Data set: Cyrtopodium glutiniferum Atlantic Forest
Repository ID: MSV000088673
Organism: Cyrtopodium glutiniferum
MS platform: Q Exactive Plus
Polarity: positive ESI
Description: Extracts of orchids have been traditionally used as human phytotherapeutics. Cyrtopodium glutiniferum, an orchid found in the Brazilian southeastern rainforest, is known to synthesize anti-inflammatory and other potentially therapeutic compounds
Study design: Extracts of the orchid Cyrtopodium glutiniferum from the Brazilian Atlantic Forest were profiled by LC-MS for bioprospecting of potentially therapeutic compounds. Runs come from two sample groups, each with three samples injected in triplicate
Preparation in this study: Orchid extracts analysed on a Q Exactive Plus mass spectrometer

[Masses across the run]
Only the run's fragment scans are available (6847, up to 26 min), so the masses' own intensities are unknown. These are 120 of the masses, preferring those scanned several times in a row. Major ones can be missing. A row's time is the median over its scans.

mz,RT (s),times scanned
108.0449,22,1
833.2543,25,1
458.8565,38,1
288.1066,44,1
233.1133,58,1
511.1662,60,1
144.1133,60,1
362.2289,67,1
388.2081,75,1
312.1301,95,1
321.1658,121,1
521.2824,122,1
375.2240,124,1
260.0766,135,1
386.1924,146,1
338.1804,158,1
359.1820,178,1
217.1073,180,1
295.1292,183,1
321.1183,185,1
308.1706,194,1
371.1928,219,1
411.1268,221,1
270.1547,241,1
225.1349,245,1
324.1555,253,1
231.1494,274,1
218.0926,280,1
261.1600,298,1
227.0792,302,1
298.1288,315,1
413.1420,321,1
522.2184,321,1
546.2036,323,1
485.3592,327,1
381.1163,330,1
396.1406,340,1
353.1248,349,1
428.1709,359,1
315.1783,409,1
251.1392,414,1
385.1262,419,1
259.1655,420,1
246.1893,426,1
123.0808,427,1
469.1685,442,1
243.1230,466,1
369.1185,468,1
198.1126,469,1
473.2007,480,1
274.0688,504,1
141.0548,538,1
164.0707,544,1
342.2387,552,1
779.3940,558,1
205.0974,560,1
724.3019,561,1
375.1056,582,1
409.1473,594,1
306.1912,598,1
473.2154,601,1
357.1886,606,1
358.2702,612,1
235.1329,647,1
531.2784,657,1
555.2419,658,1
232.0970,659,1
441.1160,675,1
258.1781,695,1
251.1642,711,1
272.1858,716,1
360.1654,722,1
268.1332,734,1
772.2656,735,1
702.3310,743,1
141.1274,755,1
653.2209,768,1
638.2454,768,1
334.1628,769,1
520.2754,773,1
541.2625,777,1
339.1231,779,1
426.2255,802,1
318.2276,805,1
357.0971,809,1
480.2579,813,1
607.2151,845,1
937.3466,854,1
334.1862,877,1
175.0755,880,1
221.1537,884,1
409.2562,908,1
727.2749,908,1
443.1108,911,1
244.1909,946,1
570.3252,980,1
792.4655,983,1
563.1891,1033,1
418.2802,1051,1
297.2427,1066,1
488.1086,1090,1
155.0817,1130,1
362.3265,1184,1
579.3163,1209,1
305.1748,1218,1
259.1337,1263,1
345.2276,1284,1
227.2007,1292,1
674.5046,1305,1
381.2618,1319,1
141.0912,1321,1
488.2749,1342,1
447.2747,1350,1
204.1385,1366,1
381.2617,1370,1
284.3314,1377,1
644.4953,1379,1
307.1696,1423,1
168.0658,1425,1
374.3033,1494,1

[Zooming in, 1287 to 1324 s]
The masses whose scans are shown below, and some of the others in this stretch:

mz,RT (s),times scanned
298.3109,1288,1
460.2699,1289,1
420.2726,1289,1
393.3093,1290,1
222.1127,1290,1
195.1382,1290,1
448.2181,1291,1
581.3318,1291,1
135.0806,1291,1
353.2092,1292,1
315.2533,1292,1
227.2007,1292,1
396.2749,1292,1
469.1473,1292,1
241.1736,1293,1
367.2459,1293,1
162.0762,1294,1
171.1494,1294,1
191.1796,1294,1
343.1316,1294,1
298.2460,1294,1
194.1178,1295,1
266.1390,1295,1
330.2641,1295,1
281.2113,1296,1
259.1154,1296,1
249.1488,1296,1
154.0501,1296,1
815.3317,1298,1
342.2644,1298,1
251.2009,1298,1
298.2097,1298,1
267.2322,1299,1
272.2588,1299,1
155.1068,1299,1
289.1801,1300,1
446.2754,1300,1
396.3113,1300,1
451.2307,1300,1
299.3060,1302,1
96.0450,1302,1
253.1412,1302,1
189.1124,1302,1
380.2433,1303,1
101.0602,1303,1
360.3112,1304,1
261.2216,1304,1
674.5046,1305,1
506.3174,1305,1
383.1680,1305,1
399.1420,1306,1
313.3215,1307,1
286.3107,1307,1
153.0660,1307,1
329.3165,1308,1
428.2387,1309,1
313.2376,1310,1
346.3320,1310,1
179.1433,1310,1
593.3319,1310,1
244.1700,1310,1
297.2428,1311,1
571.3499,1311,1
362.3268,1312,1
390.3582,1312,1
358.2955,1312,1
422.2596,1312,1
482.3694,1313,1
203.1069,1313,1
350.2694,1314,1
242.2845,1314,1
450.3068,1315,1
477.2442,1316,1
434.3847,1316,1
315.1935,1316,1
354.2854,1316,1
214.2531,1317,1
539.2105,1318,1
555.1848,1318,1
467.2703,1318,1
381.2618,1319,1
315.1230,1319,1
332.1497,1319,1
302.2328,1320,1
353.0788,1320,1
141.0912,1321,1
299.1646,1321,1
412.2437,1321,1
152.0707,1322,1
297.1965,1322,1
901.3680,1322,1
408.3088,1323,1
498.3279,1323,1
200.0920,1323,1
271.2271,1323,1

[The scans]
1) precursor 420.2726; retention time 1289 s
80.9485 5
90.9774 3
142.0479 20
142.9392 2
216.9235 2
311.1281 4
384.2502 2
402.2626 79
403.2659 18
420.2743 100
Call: C22H39NNaO5+; most likely C22H39NO5 as [M+Na]+. No structure assigned.
Peak assignments: m/z 420.2743 C22H39NNaO5+ precursor; m/z 402.2626 C22H37NNaO4+ (loss of H2O); m/z 142.0479 C4H9NNaO3+

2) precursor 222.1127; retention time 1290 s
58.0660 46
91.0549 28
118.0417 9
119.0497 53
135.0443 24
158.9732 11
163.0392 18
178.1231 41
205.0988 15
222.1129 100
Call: The ion is C12H16NO3+.
Peak assignments: m/z 222.1129 C12H16NO3+ precursor; m/z 178.1231 C11H16NO+ (loss of CO2); m/z 163.0392 C9H7O3+ (loss of C3H9N); m/z 135.0443 C8H7O2+ (loss of C4H9NO); m/z 119.0497 C8H7O+; m/z 118.0417 C8H6O+•; m/z 91.0549 C7H7+; m/z 58.0660 C3H8N+

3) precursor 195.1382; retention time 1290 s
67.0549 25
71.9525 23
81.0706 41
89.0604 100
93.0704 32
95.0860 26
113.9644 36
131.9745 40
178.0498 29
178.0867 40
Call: The ion is C12H19O2+.
Peak assignments: m/z 95.0860 C7H11+; m/z 93.0704 C7H9+; m/z 81.0706 C6H9+; m/z 67.0549 C5H7+

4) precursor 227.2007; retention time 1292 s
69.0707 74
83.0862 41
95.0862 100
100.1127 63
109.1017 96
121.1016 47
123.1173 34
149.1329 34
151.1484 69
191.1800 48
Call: C14H27O2+; most likely C14H26O2 as [M+H]+. No structure assigned.
Peak assignments: m/z 191.1800 C14H23+ (loss of 2 H2O); m/z 151.1484 C11H19+ (loss of C3H8O2); m/z 149.1329 C11H17+; m/z 123.1173 C9H15+; m/z 121.1016 C9H13+; m/z 109.1017 C8H13+; m/z 95.0862 C7H11+; m/z 83.0862 C6H11+; m/z 69.0707 C5H9+

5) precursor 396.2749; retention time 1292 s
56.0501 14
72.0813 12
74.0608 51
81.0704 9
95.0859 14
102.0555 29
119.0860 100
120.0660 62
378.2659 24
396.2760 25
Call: C22H38NO5+; most likely C22H37NO5 as [M+H]+. No structure assigned.
Peak assignments: m/z 396.2760 C22H38NO5+ precursor; m/z 378.2659 C22H36NO4+ (loss of H2O); m/z 120.0660 C4H10NO3+; m/z 119.0860 C9H11+; m/z 102.0555 C4H8NO2+; m/z 95.0859 C7H11+; m/z 81.0704 C6H9+; m/z 74.0608 C3H8NO+; m/z 72.0813 C4H10N+; m/z 56.0501 C3H6N+

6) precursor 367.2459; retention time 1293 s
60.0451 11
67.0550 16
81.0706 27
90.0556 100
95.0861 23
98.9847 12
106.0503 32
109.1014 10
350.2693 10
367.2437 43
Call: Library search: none. Formula: undetermined. By mass alone: 109.1014 C8H13+, 106.0503 C3H8NO3+, 95.0861 C7H11+, 90.0556 C3H8NO2+, 81.0706 C6H9+, 67.0550 C5H7+.

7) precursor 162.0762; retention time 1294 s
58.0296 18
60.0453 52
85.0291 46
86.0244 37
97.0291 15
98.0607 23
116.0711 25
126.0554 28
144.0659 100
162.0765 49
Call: The ion is C6H12NO4+.
Chance of each structure: 11% 2-amino-3,4,5,6-tetrahydroxyhexanal, NC(C=O)C(O)C(O)C(O)CO as [M+H-H2O]+; 5% Glucosamine, NC1C(O)OC(CO)C(O)C1O as [M+H-H2O]+; 3% 3-amino-2,3-dideoxy-scyllo-inosose, NC1CC(=O)C(O)C(O)C1O as [M+H]+; 81% none of these
Peak assignments: m/z 162.0765 C6H12NO4+ precursor; m/z 144.0659 C6H10NO3+ (loss of H2O); m/z 126.0554 C6H8NO2+ (loss of 2 H2O); m/z 116.0711 C5H10NO2+ (loss of CH2O2); m/z 98.0607 C5H8NO+ (loss of CH2O2 + H2O); m/z 97.0291 C5H5O2+; m/z 86.0244 C3H4NO2+ (loss of C3H8O2); m/z 85.0291 C4H5O2+ (loss of C2H7NO2); m/z 60.0453 C2H6NO+; m/z 58.0296 C2H4NO+

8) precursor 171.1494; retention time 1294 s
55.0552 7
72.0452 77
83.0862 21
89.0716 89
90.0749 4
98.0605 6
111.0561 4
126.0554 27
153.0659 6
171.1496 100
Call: C9H19N2O+; most likely C9H18N2O as [M+H]+. No structure assigned.
Chance of each structure for C9H18N2O [M+H]+: 20% 3-Cyclohexyl-1,1-dimethylurea, CN(C)C(=O)NC1CCCCC1; 80% none of these
Peak assignments: m/z 171.1496 C9H19N2O+ precursor; m/z 98.0605 C5H8NO+ (loss of C4H11N); m/z 89.0716 C3H9N2O+ (loss of C6H10); m/z 83.0862 C6H11+ (loss of C3H8N2O); m/z 72.0452 C3H6NO+ (loss of C6H13N); m/z 55.0552 C4H7+

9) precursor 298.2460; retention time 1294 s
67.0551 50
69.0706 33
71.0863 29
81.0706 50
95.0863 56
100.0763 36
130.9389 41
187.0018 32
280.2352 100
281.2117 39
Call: The ion is C18H33O3+. What was isolated is the M+1 isotope of that ion.

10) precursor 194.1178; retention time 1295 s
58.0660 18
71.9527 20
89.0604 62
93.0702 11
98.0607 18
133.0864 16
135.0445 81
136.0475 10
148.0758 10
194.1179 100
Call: The ion is C11H16NO2+.
Peak assignments: m/z 194.1179 C11H16NO2+ precursor; m/z 148.0758 C9H10NO+ (loss of C2H6O); m/z 135.0445 C8H7O2+ (loss of C3H9N); m/z 98.0607 C5H8NO+ (loss of C6H8O); m/z 93.0702 C7H9+; m/z 58.0660 C3H8N+

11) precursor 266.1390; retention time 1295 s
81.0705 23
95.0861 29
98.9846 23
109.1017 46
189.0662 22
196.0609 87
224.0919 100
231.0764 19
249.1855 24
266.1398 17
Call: Best ion formula, uncertain: C14H20NO4+.
Peak assignments: m/z 266.1398 C14H20NO4+ precursor; m/z 224.0919 C11H14NO4+ (loss of C3H6); m/z 196.0609 C9H10NO4+ (loss of C5H10); m/z 109.1017 C8H13+; m/z 95.0861 C7H11+; m/z 81.0705 C6H9+

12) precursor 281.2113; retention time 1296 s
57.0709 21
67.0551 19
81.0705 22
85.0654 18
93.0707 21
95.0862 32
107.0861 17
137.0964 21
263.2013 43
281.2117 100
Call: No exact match. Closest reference: FA 18:3;O ([M+H]+ 295.2268), shifted by -14.0157 (-CH2). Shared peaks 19, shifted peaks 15. Formula C17H28O3, [M+H]+. Likely change: one CH2 fewer (demethylated form or lower homolog). The formula is firmer than the structure.
Peak assignments: m/z 281.2117 C17H29O3+ precursor; m/z 263.2013 C17H27O2+ (loss of H2O); m/z 137.0964 C9H13O+; m/z 107.0861 C8H11+; m/z 95.0862 C7H11+; m/z 93.0707 C7H9+; m/z 85.0654 C5H9O+; m/z 81.0705 C6H9+; m/z 67.0551 C5H7+; m/z 57.0709 C4H9+

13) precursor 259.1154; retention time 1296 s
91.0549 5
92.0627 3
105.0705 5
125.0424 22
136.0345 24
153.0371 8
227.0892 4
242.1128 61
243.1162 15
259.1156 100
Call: The ion is C16H19OS+.
Peak assignments: m/z 259.1156 C16H19OS+ precursor; m/z 242.1128 C16H18S+•; m/z 227.0892 C15H15S+ (loss of CH4O); m/z 153.0371 C8H9OS+; m/z 136.0345 C8H8S+•; m/z 125.0424 C7H9S+; m/z 105.0705 C8H9+; m/z 91.0549 C7H7+

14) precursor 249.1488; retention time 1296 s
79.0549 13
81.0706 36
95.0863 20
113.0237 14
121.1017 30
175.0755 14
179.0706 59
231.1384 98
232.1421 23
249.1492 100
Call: C15H21O3+; most likely C15H20O3 as [M+H]+. No structure assigned.
Peak assignments: m/z 249.1492 C15H21O3+ precursor; m/z 231.1384 C15H19O2+ (loss of H2O); m/z 179.0706 C10H11O3+ (loss of C5H10); m/z 175.0755 C11H11O2+ (loss of C4H10O); m/z 121.1017 C9H13+; m/z 113.0237 C5H5O3+; m/z 95.0863 C7H11+; m/z 81.0706 C6H9+; m/z 79.0549 C6H7+

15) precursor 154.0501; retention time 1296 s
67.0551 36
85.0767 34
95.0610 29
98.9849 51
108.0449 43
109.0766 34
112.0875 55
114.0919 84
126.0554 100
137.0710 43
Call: C7H8NO3+; most likely C7H7NO3 as [M+H]+. No structure assigned. Much of the strong signal is not assigned to this ion.

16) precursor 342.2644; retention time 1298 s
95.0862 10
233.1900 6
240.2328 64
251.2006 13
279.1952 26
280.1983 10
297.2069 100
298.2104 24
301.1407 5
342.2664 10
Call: The ion is C19H36NO4+.
Peak assignments: m/z 342.2664 C19H36NO4+ precursor; m/z 297.2069 C17H29O4+ (loss of C2H7N); m/z 240.2328 C15H30NO+; m/z 95.0862 C7H11+

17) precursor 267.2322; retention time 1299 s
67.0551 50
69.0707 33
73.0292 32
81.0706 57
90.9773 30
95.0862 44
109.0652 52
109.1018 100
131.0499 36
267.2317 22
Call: C17H31O2+; most likely C17H30O2 as [M+H]+. No structure assigned.
Peak assignments: m/z 267.2317 C17H31O2+ precursor; m/z 109.1018 C8H13+; m/z 109.0652 C7H9O+; m/z 95.0862 C7H11+; m/z 81.0706 C6H9+; m/z 73.0292 C3H5O2+; m/z 69.0707 C5H9+; m/z 67.0551 C5H7+

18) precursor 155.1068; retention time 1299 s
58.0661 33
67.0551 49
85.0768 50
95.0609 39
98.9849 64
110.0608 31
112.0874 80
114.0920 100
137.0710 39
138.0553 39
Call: C9H15O2+; most likely C9H14O2 as [M+H]+. No structure assigned. Much of the strong signal is not assigned to this ion.

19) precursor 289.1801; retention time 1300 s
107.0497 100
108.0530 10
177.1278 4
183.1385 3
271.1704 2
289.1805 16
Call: The ion is C18H25O3+.
Peak assignments: m/z 289.1805 C18H25O3+ precursor; m/z 177.1278 C12H17O+; m/z 107.0497 C7H7O+

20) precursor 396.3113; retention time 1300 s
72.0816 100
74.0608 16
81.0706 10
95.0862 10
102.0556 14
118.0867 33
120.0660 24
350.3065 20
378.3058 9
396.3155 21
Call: The ion is C23H42NO4+.
Peak assignments: m/z 396.3155 C23H42NO4+ precursor; m/z 350.3065 C22H40NO2+ (loss of CH2O2); m/z 120.0660 C4H10NO3+; m/z 118.0867 C5H12NO2+; m/z 102.0556 C4H8NO2+; m/z 95.0862 C7H11+; m/z 81.0706 C6H9+; m/z 74.0608 C3H8NO+; m/z 72.0816 C4H10N+

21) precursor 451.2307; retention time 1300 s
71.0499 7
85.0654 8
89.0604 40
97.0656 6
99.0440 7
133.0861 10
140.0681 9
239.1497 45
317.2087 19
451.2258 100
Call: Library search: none. Formula: undetermined. By mass alone: 133.0861 C6H13O3+, 97.0656 C6H9O+, 89.0604 C4H9O2+, 85.0654 C5H9O+, 71.0499 C4H7O+. Commonly read as 133.0861 (polyethylene glycol unit), 89.0604 (polyethylene glycol unit), though other structures fit.

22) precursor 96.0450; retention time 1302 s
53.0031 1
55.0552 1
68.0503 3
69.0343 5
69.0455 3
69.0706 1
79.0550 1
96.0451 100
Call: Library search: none. Formula: undetermined. Losses from the precursor: HCN to 69.0343, CO to 68.0503.

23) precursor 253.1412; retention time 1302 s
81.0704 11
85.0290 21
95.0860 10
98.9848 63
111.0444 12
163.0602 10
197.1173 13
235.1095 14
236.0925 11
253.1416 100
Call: C12H22NaO4+; most likely C12H22O4 as [M+Na]+. No structure assigned.
Peak assignments: m/z 253.1416 C12H22NaO4+ precursor; m/z 197.1173 C11H17O3+; m/z 111.0444 C6H7O2+; m/z 95.0860 C7H11+; m/z 85.0290 C4H5O2+; m/z 81.0704 C6H9+

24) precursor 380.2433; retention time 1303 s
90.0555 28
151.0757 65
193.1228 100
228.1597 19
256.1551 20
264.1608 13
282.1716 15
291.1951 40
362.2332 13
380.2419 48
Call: C21H34NO5+; most likely C21H33NO5 as [M+H]+. No structure assigned.
Peak assignments: m/z 380.2419 C21H34NO5+ precursor; m/z 362.2332 C21H32NO4+ (loss of H2O); m/z 282.1716 C15H24NO4+ (loss of C6H10O); m/z 264.1608 C15H22NO3+; m/z 256.1551 C13H22NO4+; m/z 228.1597 C12H22NO3+; m/z 193.1228 C12H17O2+; m/z 151.0757 C9H11O2+; m/z 90.0555 C3H8NO2+

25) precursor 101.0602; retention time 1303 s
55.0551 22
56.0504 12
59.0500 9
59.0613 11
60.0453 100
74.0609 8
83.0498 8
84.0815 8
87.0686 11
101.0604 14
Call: Best ion formula, uncertain: C5H9O2+. Much of the strong signal is not assigned to this ion.

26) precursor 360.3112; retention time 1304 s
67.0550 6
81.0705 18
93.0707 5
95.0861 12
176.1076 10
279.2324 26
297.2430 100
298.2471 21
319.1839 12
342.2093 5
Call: C20H42NO4+; most likely C20H38O4 as [M+NH4]+. No structure assigned.
Peak assignments: m/z 297.2430 C18H33O3+; m/z 279.2324 C18H31O2+; m/z 95.0861 C7H11+; m/z 93.0707 C7H9+; m/z 81.0705 C6H9+; m/z 67.0550 C5H7+

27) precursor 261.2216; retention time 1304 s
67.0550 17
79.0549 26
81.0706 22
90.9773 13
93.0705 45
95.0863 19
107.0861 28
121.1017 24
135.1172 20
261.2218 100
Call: The ion is C18H29O+.
Peak assignments: m/z 261.2218 C18H29O+ precursor; m/z 135.1172 C10H15+; m/z 121.1017 C9H13+; m/z 107.0861 C8H11+; m/z 95.0863 C7H11+; m/z 93.0705 C7H9+; m/z 81.0706 C6H9+; m/z 79.0549 C6H7+; m/z 67.0550 C5H7+

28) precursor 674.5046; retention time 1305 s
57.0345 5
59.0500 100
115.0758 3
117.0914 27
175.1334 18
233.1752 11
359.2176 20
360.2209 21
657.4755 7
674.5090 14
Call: Best structure, with high confidence: PPG (11), CC(O)COC(C)COC(C)COC(C)COC(C)COC(C)COC(C)COC(C)COC(C)COC(C)COC(C)CO (C33H68O12, [M+NH4]+).
Chance of each structure for C33H68O12 [M+NH4]+: 91% PPG (11), CC(O)COC(C)COC(C)COC(C)COC(C)COC(C)COC(C)COC(C)COC(C)COC(C)COC(C)CO; 9% none of these
Peak assignments: m/z 674.5090 C33H72NO12+ precursor; m/z 233.1752 C12H25O4+; m/z 175.1334 C9H19O3+; m/z 117.0914 C6H13O2+; m/z 59.0500 C3H7O+; m/z 57.0345 C3H5O+

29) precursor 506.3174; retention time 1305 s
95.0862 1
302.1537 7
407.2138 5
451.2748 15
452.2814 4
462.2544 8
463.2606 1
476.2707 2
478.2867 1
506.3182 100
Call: Best ion formula, uncertain: C34H40N3O+.

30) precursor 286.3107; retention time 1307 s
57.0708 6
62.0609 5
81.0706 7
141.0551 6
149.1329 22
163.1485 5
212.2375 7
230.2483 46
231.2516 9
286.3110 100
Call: The ion is C18H40NO+.
Peak assignments: m/z 286.3110 C18H40NO+ precursor; m/z 230.2483 C14H32NO+ (loss of C4H8); m/z 212.2375 C14H30N+ (loss of C4H10O); m/z 81.0706 C6H9+; m/z 62.0609 C2H8NO+; m/z 57.0708 C4H9+

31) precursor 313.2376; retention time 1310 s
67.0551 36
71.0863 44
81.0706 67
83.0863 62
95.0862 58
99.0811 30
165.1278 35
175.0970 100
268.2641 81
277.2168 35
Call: C18H33O4+; most likely C18H32O4 as [M+H]+. No structure assigned.
Peak assignments: m/z 277.2168 C18H29O2+ (loss of 2 H2O); m/z 175.0970 C8H15O4+; m/z 165.1278 C11H17O+; m/z 99.0811 C6H11O+; m/z 95.0862 C7H11+; m/z 83.0863 C6H11+; m/z 81.0706 C6H9+; m/z 71.0863 C5H11+; m/z 67.0551 C5H7+

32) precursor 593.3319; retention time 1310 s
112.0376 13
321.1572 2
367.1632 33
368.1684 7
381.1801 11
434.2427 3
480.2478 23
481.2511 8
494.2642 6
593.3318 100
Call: Best ion formula, uncertain: C31H46N4NaO6+.
Peak assignments: m/z 593.3318 C31H46N4NaO6+ precursor; m/z 494.2642 C26H37N3NaO5+ (loss of C5H9NO); m/z 480.2478 C25H35N3NaO5+; m/z 434.2427 C24H33N3NaO3+; m/z 381.1801 C20H26N2NaO4+; m/z 367.1632 C16H23N4O6+; m/z 321.1572 C15H21N4O4+; m/z 112.0376 C3H7NNaO2+

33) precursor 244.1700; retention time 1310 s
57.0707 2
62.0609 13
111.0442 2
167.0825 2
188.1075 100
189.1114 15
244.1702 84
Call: The ion is C16H22NO+.
Peak assignments: m/z 244.1702 C16H22NO+ precursor; m/z 188.1075 C12H14NO+ (loss of C4H8); m/z 62.0609 C2H8NO+

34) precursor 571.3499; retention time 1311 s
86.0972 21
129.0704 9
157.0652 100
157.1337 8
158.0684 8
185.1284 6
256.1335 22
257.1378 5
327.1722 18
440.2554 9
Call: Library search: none. Formula: undetermined. By mass alone: 157.0652 C11H9O+, 129.0704 C10H9+, 86.0972 C5H12N+. Commonly read as 86.0972 (leucine or isoleucine immonium), though other structures fit.

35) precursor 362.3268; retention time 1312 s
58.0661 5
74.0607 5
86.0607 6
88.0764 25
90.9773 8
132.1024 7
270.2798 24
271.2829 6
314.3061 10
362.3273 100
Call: The ion is C20H44NO4+. Likely class: Organonitrogen compounds.
Chance of each structure for C20H43NO4 [M+H]+: 23% 3-[2,3-dihydroxypropyl(tetradecyl)amino]propane-1,2-diol, CCCCCCCCCCCCCCN(CC(O)CO)CC(O)CO; 77% none of these
Peak assignments: m/z 362.3273 C20H44NO4+ precursor; m/z 314.3061 C19H40NO2+ (loss of CH4O2); m/z 270.2798 C17H36NO+ (loss of C3H8O3); m/z 132.1024 C6H14NO2+; m/z 88.0764 C4H10NO+; m/z 86.0607 C4H8NO+; m/z 74.0607 C3H8NO+; m/z 58.0661 C3H8N+

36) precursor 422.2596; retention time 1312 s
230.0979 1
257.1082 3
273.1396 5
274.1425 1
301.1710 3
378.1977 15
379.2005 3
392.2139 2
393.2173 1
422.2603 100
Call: The ion is C29H32N3+.
Peak assignments: m/z 422.2603 C29H32N3+ precursor; m/z 392.2139 C27H26N3+ (loss of C2H6); m/z 378.1977 C26H24N3+ (loss of C3H8); m/z 301.1710 C21H21N2+; m/z 273.1396 C19H17N2+; m/z 257.1082 C18H13N2+; m/z 230.0979 C17H12N+

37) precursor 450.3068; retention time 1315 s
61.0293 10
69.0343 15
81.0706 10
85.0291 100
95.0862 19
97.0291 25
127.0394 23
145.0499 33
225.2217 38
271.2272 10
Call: C22H44NO8+; most likely C22H40O8 as [M+NH4]+. No structure assigned.
Peak assignments: m/z 271.2272 C16H31O3+; m/z 225.2217 C15H29O+; m/z 145.0499 C6H9O4+; m/z 127.0394 C6H7O3+; m/z 97.0291 C5H5O2+; m/z 95.0862 C7H11+; m/z 85.0291 C4H5O2+; m/z 81.0706 C6H9+; m/z 69.0343 C4H5O+; m/z 61.0293 C2H5O2+

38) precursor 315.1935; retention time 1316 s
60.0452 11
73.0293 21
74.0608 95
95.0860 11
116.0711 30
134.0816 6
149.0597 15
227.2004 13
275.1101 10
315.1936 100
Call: The ion is C18H28NaO3+. Another ion of the same compound would help confirm this.

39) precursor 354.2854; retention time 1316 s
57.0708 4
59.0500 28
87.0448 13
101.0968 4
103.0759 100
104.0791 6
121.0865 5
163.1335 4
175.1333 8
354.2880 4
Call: C17H40NO6+; most likely C17H36O6 as [M+NH4]+. No structure assigned.
Chance of each structure for C17H36O6 [M+NH4]+: 42% CCCCOCCOCCOCOCCOCCOCCCC; 58% none of these
Peak assignments: m/z 354.2880 C17H40NO6+ precursor; m/z 175.1333 C9H19O3+; m/z 121.0865 C5H13O3+; m/z 103.0759 C5H11O2+; m/z 87.0448 C4H7O2+; m/z 59.0500 C3H7O+

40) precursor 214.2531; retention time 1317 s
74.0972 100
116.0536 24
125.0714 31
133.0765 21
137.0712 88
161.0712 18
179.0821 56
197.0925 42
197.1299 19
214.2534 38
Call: C14H32N+; most likely C14H31N as [M+H]+. No structure assigned. Much of the strong signal is not assigned to this ion.

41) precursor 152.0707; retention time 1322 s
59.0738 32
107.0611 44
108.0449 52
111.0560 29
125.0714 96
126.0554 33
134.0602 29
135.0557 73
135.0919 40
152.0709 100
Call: The ion is C8H10NO2+.

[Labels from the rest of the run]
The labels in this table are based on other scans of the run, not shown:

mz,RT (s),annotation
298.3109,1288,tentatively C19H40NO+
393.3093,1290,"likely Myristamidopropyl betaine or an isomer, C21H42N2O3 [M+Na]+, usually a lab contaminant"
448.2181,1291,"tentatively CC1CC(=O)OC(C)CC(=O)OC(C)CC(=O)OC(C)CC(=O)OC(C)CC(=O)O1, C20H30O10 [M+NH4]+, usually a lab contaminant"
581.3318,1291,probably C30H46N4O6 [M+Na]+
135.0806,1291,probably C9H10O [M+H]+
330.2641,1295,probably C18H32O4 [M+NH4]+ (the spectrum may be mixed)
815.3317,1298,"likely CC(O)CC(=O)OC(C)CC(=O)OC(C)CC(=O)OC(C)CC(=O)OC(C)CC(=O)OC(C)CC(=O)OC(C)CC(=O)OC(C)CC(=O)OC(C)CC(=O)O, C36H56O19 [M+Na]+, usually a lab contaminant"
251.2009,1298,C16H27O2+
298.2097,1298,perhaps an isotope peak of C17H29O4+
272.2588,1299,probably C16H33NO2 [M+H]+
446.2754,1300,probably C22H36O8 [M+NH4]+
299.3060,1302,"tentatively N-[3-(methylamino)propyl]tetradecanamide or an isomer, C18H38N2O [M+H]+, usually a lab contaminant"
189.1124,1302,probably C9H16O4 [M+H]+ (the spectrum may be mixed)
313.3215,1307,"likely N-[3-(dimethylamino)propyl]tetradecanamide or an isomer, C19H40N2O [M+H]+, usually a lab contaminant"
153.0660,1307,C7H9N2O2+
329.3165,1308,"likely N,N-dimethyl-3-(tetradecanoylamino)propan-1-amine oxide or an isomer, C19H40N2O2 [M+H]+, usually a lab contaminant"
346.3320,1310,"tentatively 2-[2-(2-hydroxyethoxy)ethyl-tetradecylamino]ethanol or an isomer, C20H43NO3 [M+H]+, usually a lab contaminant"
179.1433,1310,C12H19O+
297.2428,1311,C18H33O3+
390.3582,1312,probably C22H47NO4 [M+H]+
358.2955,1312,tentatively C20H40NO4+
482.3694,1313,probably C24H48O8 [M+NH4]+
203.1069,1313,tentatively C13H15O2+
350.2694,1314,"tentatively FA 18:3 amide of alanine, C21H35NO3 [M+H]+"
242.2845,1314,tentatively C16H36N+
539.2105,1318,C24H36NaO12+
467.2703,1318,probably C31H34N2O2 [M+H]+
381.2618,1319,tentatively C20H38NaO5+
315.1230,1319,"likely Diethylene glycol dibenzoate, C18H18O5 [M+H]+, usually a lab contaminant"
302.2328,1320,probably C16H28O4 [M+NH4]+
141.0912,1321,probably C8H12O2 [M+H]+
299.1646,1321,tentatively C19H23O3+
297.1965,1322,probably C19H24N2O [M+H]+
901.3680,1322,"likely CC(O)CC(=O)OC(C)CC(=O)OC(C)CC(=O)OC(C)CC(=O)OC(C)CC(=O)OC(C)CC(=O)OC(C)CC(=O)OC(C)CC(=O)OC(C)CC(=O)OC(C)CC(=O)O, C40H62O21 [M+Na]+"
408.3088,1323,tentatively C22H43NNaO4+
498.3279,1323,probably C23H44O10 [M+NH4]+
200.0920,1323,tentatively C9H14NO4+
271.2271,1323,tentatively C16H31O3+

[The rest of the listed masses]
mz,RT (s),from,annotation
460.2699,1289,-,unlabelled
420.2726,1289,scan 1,probably C22H39NO5 [M+Na]+
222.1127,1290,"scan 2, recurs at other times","C12H16NO3+ (perhaps background, or a peak's tail)"
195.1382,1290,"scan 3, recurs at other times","C12H19O2+ (perhaps background, or a peak's tail)"
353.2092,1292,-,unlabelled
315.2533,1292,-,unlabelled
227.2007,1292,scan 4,probably C14H26O2 [M+H]+
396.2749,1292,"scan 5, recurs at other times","probably C22H37NO5 [M+H]+ (perhaps background, or a peak's tail)"
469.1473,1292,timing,"probably [M+K]+ of the molecule that gives 448.2181 (C20H30O10), usually a lab contaminant"
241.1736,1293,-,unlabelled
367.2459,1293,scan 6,unlabelled
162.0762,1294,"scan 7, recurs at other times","C6H12NO4+ (perhaps background, or a peak's tail)"
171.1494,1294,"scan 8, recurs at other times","probably C9H18N2O [M+H]+ (perhaps background, or a peak's tail)"
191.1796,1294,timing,probably [M+H-2H2O]+ of the molecule that gives 227.2007 (C14H26O2)
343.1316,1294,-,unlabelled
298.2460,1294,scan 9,perhaps an isotope peak of C18H33O3+
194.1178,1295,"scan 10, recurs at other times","C11H16NO2+ (perhaps background, or a peak's tail)"
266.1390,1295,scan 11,tentatively C14H20NO4+
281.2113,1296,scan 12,probably C17H28O3 [M+H]+
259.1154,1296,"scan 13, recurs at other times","C16H19OS+ (perhaps background, or a peak's tail)"
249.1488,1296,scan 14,probably C15H20O3 [M+H]+
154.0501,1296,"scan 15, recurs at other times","probably C7H7NO3 [M+H]+ (the spectrum may be mixed) (perhaps background, or a peak's tail)"
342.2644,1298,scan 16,C19H36NO4+
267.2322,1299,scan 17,probably C17H30O2 [M+H]+
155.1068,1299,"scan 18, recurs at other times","probably C9H14O2 [M+H]+ (the spectrum may be mixed) (perhaps background, or a peak's tail)"
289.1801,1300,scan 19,C18H25O3+
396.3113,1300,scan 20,C23H42NO4+
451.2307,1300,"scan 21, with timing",probably [M+Na]+ of the molecule that gives 446.2754 (C22H36O8)
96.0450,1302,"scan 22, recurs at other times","unlabelled (perhaps background, or a peak's tail)"
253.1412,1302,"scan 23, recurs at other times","probably C12H22O4 [M+Na]+ (perhaps background, or a peak's tail)"
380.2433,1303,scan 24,probably C21H33NO5 [M+H]+
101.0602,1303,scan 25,tentatively C5H9O2+ (the spectrum may be mixed)
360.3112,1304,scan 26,probably C20H38O4 [M+NH4]+
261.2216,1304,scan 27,C18H29O+
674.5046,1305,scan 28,"PPG (11), C33H68O12 [M+NH4]+, usually a lab contaminant"
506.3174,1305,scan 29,tentatively C34H40N3O+
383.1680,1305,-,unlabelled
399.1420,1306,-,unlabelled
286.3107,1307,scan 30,C18H40NO+
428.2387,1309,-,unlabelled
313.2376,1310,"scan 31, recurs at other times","probably C18H32O4 [M+H]+ (perhaps background, or a peak's tail)"
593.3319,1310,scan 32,tentatively C31H46N4NaO6+
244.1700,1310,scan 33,C16H22NO+
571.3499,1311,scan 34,unlabelled
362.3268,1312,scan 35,C20H44NO4+
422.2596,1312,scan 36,C29H32N3+
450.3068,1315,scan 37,probably C22H40O8 [M+NH4]+
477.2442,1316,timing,probably [M+2Na-H]+ of the molecule that gives 450.3068 (C22H40O8)
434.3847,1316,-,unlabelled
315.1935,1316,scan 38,probably C18H28NaO3+
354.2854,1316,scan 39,probably C17H36O6 [M+NH4]+
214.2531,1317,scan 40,probably C14H31N [M+H]+ (the spectrum may be mixed)
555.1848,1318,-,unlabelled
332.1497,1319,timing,"probably [M+NH4]+ of the molecule that gives 315.1230 (likely Diethylene glycol dibenzoate), usually a lab contaminant"
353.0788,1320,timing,"probably [M+K]+ of the molecule that gives 315.1230 (likely Diethylene glycol dibenzoate), usually a lab contaminant"
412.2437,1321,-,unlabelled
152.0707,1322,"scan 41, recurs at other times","probably C8H10NO2+ (perhaps background, or a peak's tail)"

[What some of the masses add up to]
- At 1291 s, 2 masses probably come from one molecule, tentatively CC1CC(=O)OC(C)CC(=O)OC(C)CC(=O)OC(C)CC(=O)OC(C)CC(=O)O1 (C20H30O10), usually a lab contaminant: 448.2181 [M+NH4]+ and 469.1473 [M+K]+.
- At 1292 s, 2 masses probably come from one molecule, C14H26O2: 227.2007 [M+H]+ and 191.1796 [M+H-2H2O]+.
- At 1300 s, 2 masses probably come from one molecule, C22H36O8: 446.2754 [M+NH4]+ and 451.2307 [M+Na]+.
- At 1315 s, 2 masses probably come from one molecule, C22H40O8: 450.3068 [M+NH4]+ and 477.2442 [M+2Na-H]+.
- At 1319 s, 3 masses probably come from one molecule, likely Diethylene glycol dibenzoate (C18H18O5), usually a lab contaminant: 315.1230 [M+H]+, 332.1497 [M+NH4]+ and 353.0788 [M+K]+.